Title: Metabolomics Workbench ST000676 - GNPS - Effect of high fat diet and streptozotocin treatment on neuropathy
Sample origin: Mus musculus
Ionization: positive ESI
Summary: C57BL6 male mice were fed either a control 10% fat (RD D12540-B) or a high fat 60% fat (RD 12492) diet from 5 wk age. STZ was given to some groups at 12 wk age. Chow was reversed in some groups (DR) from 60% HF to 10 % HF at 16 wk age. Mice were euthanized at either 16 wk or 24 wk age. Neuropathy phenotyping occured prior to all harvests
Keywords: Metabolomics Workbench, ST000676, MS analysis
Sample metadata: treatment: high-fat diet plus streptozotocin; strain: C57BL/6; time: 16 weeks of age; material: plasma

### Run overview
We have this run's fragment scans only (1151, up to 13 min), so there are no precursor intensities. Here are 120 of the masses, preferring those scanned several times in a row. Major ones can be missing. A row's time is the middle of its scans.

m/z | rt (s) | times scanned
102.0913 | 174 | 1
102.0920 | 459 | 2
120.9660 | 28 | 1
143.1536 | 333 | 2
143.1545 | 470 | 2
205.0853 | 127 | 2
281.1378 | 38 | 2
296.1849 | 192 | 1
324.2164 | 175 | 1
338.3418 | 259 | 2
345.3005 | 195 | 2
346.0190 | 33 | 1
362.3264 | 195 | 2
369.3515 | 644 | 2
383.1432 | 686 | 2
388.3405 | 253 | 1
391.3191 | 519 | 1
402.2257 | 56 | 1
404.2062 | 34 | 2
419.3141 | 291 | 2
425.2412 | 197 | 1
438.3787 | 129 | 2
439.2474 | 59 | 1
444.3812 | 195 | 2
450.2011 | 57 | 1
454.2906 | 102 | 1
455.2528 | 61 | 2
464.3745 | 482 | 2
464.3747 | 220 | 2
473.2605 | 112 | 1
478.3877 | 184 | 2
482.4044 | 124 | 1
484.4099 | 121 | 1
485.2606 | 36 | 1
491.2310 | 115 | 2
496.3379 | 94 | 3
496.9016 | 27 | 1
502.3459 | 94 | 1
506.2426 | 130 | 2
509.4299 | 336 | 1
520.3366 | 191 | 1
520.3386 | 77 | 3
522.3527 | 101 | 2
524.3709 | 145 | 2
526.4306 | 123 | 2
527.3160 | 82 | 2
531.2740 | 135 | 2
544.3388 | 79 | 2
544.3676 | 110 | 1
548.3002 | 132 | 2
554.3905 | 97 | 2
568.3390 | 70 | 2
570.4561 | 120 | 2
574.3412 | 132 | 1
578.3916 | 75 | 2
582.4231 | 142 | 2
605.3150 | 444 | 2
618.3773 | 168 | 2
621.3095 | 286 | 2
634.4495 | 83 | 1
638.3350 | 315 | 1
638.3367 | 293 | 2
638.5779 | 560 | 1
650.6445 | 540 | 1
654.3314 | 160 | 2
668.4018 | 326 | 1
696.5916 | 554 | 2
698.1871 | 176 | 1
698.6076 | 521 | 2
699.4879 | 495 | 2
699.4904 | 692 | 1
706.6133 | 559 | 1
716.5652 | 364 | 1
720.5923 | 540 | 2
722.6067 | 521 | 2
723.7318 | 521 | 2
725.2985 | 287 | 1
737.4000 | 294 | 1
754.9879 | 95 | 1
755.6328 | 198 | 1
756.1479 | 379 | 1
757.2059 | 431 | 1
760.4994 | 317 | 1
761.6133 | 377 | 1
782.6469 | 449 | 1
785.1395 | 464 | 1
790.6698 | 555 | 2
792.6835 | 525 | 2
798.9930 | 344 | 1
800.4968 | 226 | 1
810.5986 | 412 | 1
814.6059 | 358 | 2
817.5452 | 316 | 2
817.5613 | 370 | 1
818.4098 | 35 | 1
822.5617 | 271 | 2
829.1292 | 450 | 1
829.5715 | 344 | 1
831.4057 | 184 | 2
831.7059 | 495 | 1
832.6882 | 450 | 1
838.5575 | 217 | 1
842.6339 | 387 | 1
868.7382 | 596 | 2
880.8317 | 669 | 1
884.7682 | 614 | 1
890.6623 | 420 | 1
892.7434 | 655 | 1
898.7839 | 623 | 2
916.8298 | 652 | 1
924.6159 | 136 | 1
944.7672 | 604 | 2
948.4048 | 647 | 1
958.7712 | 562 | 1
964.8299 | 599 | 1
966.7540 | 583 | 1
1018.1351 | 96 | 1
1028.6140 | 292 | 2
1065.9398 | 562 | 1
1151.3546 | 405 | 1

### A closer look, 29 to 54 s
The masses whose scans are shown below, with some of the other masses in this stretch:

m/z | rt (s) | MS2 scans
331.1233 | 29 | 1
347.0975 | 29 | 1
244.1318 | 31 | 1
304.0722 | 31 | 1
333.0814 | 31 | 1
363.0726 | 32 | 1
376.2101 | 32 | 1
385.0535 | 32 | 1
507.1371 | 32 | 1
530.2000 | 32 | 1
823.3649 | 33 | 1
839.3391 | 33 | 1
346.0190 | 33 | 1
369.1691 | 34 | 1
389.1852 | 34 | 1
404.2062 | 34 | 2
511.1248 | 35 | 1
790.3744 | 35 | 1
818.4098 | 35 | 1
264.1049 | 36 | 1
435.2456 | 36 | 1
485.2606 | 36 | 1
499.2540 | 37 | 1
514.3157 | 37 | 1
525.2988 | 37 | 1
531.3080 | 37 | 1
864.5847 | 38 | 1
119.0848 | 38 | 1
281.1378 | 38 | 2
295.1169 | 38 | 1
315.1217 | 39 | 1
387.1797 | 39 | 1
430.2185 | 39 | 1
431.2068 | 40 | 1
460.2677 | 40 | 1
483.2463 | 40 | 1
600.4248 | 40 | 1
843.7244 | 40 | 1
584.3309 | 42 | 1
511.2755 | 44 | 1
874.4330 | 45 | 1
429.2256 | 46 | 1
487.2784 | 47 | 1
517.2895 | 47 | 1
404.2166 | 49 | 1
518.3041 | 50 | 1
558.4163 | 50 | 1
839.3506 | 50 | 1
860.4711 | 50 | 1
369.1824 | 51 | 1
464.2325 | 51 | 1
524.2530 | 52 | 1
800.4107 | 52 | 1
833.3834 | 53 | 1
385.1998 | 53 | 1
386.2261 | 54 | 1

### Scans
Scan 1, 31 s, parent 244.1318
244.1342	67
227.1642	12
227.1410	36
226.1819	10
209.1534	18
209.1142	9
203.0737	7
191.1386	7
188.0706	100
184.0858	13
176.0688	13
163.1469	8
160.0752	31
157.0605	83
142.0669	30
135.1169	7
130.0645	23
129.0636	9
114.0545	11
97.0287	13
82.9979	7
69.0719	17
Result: Best ion formula, uncertain: C15H18NO2+. A better scan would help confirm this.

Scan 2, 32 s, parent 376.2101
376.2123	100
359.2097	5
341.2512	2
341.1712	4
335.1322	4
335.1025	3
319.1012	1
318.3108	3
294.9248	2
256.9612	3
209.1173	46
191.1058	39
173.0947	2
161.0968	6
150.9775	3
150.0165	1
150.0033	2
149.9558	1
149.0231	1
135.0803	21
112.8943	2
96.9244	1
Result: Composition C21H30NO5+; not identified further. A better scan would help confirm this. Estimated probability 0.91.
Peak assignments:
- 376.2123 precursor
- 359.2097 C21H29NO4+•
- 209.1173 C12H17O3+ (loss of C9H13NO2)
- 191.1058 C12H15O2+ (loss of C9H15NO3)
- 161.0968 C11H13O+
- 135.0803 C9H11O+

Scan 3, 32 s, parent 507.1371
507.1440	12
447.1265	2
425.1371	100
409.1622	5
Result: Candidate ion formulas, none certain: C22H29NaO10P+, score 0.13. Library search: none.

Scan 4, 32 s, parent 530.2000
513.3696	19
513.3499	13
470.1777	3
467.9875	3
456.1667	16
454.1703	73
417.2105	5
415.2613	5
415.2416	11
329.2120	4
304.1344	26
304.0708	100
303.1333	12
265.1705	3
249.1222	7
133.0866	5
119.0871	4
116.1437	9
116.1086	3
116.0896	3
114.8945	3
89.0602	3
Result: Low-mass fragments fit 133.0866 C6H13O3+, 116.1437 C7H18N+. Formula: undetermined. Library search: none.

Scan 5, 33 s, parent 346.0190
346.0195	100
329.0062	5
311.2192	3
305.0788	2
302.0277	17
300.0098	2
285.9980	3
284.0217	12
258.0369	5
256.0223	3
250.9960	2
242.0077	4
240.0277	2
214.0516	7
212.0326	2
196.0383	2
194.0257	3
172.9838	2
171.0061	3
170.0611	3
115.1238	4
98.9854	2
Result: Likely metal adduct ion. Estimated probability 0.65.

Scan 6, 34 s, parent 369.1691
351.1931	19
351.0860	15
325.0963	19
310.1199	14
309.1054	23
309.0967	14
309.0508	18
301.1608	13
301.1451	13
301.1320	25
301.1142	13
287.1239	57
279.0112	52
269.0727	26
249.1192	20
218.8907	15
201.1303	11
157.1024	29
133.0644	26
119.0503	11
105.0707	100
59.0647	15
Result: Low-mass fragments fit 157.1024 C12H13+, 105.0707 C8H9+. Formula: undetermined. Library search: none.

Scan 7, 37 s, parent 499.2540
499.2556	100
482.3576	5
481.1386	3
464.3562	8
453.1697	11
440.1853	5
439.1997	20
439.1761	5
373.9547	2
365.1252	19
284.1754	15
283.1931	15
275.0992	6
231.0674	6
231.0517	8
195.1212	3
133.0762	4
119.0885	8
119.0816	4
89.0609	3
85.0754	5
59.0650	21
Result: Low-mass fragments fit 89.0609 C4H9O2+, 85.0754 C4H9N2+. Formula: undetermined. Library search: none.

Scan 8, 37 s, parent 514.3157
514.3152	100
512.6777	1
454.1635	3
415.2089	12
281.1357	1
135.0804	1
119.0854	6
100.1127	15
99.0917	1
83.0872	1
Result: Low-mass fragments fit 119.0854 C9H11+, 100.1127 C6H14N+. Formula: undetermined. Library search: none.

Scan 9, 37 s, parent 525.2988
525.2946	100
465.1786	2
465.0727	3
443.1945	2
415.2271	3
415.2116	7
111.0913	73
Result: Low-mass fragments fit 111.0913 C6H11N2+. Candidate ion formulas, none certain: C27H45N2O6S+, score 0.21. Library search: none.

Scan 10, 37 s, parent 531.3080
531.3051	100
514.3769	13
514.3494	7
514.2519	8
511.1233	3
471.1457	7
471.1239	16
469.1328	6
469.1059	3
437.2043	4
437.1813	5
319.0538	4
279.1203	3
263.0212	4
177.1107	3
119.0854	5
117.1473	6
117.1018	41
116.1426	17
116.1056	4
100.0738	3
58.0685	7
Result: Low-mass fragments fit 119.0854 C9H11+, 117.1018 C5H13N2O+, 116.1426 C7H18N+. Formula: undetermined. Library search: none.

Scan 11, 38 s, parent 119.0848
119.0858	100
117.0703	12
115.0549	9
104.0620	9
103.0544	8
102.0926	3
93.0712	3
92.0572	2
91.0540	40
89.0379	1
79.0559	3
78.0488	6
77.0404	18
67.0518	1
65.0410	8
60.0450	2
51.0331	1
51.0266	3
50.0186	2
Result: Neutral losses: C2H4 to 91.0540. Low-mass fragments fit 117.0703 C9H9+, 103.0544 C8H7+, 91.0540 C7H7+. Often a marker: 91.0540 (benzyl or tropylium); isomers are possible. Formula: undetermined. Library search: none.

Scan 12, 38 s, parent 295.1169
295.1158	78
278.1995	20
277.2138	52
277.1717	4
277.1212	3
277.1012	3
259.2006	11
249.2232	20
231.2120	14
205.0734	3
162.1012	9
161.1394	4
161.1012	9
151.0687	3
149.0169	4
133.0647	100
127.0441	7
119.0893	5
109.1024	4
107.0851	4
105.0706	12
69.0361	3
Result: Composition C15H19O6+; not identified further. A better scan would help confirm this.

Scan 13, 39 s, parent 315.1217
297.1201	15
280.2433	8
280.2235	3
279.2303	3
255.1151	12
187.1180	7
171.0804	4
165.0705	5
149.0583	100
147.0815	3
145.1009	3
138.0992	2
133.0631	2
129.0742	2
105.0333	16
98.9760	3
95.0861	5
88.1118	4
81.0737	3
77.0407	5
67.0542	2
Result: Composition C18H19O5+; not identified further. A better scan would help confirm this.

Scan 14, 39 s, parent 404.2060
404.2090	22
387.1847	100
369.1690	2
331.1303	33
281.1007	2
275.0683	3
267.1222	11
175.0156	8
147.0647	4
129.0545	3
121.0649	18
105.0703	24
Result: Best ion formula, uncertain: C22H30NO6+.

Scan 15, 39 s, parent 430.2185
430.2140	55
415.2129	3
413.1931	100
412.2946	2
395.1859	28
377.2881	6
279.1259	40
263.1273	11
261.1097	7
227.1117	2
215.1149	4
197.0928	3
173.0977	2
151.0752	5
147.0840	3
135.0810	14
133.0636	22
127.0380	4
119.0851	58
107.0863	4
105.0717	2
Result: Neutral losses: NH3 to 413.1931. Low-mass fragments fit 119.0851 C9H11+. Formula: undetermined. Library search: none.

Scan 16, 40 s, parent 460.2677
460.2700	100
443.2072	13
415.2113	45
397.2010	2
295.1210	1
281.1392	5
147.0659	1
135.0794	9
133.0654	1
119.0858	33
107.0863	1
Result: Best ion formula, uncertain: C26H38NO6+. Estimated probability 0.59.
Peak assignments:
- 460.2700 precursor
- 415.2113 C24H31O6+ (loss of C2H7N)
- 281.1392 C15H21O5+ (loss of C11H17NO)
- 135.0794 C9H11O+
- 119.0858 C9H11+

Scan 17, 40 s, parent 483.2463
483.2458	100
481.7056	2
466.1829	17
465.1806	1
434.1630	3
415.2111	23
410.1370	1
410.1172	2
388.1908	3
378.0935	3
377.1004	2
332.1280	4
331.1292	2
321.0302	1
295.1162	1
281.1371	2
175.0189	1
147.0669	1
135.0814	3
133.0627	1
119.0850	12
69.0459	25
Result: Low-mass fragments fit 135.0814 C9H11O+, 69.0459 C3H5N2+. Formula: undetermined. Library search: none.

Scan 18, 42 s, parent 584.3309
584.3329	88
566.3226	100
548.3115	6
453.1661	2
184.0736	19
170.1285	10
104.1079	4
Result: Tentatively the lipid LPC 22:6;O (C30H50NO8P, [M+H]+). Estimated probability 0.79.
Peak assignments:
- 584.3329 precursor
- 566.3226 C30H49NO7P+ (loss of H2O)
- 548.3115 C30H47NO6P+ (loss of 2 H2O)
- 184.0736 C5H15NO4P+

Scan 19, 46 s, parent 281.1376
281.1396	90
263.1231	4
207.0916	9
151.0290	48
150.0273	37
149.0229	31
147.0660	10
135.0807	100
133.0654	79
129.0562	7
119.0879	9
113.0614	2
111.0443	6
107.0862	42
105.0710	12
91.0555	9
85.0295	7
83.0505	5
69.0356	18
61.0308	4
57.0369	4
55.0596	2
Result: Likely formula C15H20O5 ([M+H]+, ion C15H21O5+). Estimated probability 0.74.
Peak assignments:
- 281.1396 precursor
- 149.0229 C8H5O3+ (loss of C7H16O2)
- 147.0660 C6H11O4+ (loss of C9H10O)
- 135.0807 C9H11O+ (loss of C6H10O4)
- 133.0654 C9H9O+ (loss of C6H12O4)
- 111.0443 C6H7O2+ (loss of C9H14O3)
- 107.0862 C8H11+ (loss of C7H10O5)
- 105.0710 C8H9+ (loss of C7H12O5)
- 85.0295 C4H5O2+ (loss of C11H16O3)

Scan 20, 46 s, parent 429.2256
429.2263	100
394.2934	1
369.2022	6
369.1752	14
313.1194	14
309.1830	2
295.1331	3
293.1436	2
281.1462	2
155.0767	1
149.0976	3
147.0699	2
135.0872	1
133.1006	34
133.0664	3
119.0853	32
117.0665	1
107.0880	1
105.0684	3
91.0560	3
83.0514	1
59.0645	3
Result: Best ion formula, uncertain: C25H33O6+. A better scan would help confirm this. Estimated probability 0.73.
Peak assignments:
- 429.2263 precursor
- 309.1830 C21H25O2+ (loss of C4H8O4)
- 295.1331 C19H19O3+ (loss of C6H14O3)
- 133.1006 C10H13+
- 119.0853 C9H11+

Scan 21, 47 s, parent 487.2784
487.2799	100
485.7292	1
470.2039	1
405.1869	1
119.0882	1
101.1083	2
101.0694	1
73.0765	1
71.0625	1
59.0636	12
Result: Low-mass fragments fit 101.1083 C5H13N2+, 73.0765 C3H9N2+. Formula: undetermined. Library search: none.

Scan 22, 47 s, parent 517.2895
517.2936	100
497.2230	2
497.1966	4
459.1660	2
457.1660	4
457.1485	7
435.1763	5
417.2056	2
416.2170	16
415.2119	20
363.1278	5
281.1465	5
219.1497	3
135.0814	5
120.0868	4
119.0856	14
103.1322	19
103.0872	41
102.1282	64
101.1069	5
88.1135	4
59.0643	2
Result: Low-mass fragments fit 135.0814 C9H11O+, 119.0856 C9H11+, 103.0872 C4H11N2O+, 102.1282 C6H16N+, 101.1069 C5H13N2+. Candidate ion formulas, none certain: C28H41N2O7+, score 0.09. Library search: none.

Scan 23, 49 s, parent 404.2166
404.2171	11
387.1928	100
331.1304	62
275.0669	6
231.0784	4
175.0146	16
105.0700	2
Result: Neutral losses: NH3 to 387.1928. Candidate ion formulas, none certain: C21H30N3O5+, score 0.82. If C21H30N3O5+: assigned product ions: 387.1928 C21H27N2O5+, 331.1304 C17H19N2O5+, 275.0669 C13H11N2O5+. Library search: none.

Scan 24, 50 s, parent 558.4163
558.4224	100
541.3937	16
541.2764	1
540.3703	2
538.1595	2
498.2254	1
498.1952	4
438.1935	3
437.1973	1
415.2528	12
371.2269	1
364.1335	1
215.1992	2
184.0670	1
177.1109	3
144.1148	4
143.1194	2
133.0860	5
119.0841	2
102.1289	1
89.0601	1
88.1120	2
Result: Tentatively CCCCCCCCCOCCOCCOCCOCCOCCOCCOCCOCCOCCO (C27H56O10, [M+NH4]+). Estimated probability 0.52.
Ranked candidates for C27H56O10 [M+NH4]+:
- CCCCCCCCCOCCOCCOCCOCCOCCOCCOCCOCCOCCO 52%
- not listed 48%
Peak assignments:
- 558.4224 precursor
- 541.3937 C27H57O10+ (loss of NH3)
- 415.2528 C18H39O10+ (loss of C9H21N)
- 371.2269 C16H35O9+ (loss of C11H25NO)
- 215.1992 C13H27O2+
- 177.1109 C8H17O4+
- 133.0860 C6H13O3+
- 89.0601 C4H9O2+

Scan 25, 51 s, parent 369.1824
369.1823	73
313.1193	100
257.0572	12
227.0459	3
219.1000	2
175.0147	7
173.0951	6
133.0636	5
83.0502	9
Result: Best ion formula, uncertain: C21H25N2O4+. Estimated probability 0.73.
Peak assignments:
- 369.1823 precursor
- 313.1193 C17H17N2O4+ (loss of C4H8)
- 257.0572 C13H9N2O4+ (loss of C8H16)
- 173.0951 C12H13O+ (loss of C9H12N2O3)
- 133.0636 C9H9O+
- 83.0502 C5H7O+

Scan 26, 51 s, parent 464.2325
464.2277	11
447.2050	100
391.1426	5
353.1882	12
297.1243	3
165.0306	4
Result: Neutral losses: NH3 to 447.2050. Candidate ion formulas, none certain: C27H31FN3O3+, score 0.12. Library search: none.

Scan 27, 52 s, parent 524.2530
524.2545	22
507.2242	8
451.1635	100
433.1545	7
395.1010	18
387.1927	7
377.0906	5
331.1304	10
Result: Formula: undetermined. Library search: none.

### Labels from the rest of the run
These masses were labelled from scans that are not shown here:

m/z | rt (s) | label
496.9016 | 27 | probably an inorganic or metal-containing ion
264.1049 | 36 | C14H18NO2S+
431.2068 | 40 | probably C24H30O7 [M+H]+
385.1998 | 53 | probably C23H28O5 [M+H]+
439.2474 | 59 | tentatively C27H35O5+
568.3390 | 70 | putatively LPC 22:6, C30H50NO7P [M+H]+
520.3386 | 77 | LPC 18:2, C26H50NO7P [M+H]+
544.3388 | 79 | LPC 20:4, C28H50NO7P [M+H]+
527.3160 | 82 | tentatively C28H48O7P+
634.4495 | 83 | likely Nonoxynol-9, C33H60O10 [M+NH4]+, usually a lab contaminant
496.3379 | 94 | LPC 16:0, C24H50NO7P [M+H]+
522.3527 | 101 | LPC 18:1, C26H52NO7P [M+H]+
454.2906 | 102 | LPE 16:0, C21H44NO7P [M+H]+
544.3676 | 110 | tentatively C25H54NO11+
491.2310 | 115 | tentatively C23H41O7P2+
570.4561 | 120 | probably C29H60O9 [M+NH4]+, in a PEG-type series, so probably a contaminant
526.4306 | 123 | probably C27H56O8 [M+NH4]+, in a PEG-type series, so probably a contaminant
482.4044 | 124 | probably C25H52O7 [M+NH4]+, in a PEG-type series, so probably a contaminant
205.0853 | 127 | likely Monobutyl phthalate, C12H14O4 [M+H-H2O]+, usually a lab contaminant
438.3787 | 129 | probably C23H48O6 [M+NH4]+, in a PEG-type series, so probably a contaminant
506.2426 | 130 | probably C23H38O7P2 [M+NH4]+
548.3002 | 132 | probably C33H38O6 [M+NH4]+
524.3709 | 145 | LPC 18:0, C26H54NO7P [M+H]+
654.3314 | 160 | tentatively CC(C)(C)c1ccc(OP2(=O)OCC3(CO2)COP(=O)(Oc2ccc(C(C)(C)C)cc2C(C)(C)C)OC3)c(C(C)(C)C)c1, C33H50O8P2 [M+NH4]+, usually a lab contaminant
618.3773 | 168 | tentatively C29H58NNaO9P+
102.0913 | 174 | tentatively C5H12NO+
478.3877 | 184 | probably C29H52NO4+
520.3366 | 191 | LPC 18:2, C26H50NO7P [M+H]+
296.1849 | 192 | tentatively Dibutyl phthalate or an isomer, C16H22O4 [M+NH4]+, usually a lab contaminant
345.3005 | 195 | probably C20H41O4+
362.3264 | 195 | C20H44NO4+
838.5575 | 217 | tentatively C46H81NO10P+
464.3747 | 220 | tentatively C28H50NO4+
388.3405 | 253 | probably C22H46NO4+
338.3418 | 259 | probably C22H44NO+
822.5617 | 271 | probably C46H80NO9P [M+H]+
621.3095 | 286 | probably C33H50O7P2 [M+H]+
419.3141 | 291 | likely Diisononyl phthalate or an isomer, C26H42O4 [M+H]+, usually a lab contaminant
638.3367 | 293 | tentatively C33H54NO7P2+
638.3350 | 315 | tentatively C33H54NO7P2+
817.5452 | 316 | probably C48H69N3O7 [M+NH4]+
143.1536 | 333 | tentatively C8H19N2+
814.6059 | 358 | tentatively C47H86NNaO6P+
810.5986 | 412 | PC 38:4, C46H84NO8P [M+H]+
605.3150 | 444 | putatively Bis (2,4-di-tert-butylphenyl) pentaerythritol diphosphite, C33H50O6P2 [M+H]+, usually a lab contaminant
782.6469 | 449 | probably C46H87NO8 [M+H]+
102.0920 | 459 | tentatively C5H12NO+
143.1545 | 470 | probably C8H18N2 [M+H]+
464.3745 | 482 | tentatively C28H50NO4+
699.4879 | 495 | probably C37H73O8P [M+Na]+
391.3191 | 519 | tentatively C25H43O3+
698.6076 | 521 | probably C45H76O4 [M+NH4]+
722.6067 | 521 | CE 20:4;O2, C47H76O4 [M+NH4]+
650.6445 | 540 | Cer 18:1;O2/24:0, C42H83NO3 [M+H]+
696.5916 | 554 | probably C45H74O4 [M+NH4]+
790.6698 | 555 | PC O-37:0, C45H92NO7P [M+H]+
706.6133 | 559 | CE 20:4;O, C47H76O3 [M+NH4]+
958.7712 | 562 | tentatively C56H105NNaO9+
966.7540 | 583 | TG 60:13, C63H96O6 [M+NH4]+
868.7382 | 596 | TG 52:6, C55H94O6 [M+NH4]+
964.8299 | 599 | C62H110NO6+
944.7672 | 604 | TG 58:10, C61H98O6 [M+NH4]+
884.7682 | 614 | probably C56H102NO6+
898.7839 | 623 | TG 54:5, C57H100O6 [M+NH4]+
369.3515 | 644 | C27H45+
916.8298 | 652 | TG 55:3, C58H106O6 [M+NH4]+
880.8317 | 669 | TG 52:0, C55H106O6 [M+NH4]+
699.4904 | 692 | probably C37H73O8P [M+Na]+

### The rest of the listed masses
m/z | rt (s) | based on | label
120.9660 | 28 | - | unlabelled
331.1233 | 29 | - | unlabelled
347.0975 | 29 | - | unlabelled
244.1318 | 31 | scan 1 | tentatively C15H18NO2+
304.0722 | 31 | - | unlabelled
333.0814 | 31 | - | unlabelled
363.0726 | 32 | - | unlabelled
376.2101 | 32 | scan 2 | probably C21H30NO5+
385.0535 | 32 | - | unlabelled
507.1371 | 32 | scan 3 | unlabelled
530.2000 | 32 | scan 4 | unlabelled
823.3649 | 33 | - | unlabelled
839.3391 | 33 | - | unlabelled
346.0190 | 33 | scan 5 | probably a metal adduct ion
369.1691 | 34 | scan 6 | unlabelled
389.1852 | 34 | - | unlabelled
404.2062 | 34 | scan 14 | tentatively C22H30NO6+
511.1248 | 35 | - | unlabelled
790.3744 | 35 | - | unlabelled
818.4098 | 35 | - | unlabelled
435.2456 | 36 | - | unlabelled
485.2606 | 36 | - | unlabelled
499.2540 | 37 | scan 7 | unlabelled
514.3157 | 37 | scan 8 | unlabelled
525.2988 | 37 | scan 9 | unlabelled
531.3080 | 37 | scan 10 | unlabelled
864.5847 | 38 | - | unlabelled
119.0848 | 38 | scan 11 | unlabelled
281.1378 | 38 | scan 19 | probably C15H20O5 [M+H]+
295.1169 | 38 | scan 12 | probably C15H19O6+
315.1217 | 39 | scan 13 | probably C18H19O5+
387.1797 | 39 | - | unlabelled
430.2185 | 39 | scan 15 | unlabelled
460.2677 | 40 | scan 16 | tentatively C26H38NO6+
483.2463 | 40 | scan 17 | unlabelled
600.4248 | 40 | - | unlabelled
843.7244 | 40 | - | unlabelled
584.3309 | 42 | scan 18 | tentatively LPC 22:6;O, C30H50NO8P [M+H]+
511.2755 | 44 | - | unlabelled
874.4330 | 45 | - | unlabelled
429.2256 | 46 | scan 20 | tentatively C25H33O6+
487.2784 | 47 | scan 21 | unlabelled
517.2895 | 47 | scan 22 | unlabelled
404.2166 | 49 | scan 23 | unlabelled
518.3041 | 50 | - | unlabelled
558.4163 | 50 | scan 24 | tentatively CCCCCCCCCOCCOCCOCCOCCOCCOCCOCCOCCOCCO, C27H56O10 [M+NH4]+, usually a lab contaminant
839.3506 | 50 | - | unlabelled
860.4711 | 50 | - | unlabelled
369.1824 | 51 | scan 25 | tentatively C21H25N2O4+
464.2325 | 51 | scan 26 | unlabelled
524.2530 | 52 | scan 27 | unlabelled
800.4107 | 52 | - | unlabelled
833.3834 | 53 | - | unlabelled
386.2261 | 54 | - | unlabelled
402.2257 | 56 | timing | probably [M+NH4]+ of the molecule that gives 385.1998 (C23H28O5)
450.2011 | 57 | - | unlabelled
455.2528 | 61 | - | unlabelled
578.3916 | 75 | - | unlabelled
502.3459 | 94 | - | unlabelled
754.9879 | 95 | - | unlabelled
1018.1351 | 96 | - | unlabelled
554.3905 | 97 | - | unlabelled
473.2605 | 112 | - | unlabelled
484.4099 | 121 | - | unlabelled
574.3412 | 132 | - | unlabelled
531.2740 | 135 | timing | probably [M+H]+ of the molecule that gives 548.3002 (C33H38O6)
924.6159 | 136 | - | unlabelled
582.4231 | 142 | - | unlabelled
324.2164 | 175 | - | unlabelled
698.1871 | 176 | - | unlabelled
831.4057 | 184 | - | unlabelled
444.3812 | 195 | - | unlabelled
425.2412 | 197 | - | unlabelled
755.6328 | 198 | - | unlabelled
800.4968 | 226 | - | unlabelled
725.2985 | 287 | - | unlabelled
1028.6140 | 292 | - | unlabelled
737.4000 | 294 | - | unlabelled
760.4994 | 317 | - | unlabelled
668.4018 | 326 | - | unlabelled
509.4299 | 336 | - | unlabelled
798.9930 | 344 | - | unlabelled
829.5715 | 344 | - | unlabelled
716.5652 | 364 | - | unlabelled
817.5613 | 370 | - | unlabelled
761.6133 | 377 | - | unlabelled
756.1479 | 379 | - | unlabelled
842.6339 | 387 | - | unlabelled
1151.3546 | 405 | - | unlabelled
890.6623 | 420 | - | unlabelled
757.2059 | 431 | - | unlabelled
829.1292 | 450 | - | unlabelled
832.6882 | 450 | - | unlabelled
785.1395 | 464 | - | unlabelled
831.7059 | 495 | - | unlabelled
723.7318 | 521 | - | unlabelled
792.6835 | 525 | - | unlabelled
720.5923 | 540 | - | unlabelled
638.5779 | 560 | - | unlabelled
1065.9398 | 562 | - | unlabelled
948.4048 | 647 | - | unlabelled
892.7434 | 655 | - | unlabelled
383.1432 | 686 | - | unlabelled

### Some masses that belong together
- At 53 s, 2 masses probably come from one molecule, C23H28O5: 385.1998 [M+H]+ and 402.2257 [M+NH4]+.
- At 132 s, 2 masses probably come from one molecule, C33H38O6: 548.3002 [M+NH4]+ and 531.2740 [M+H]+.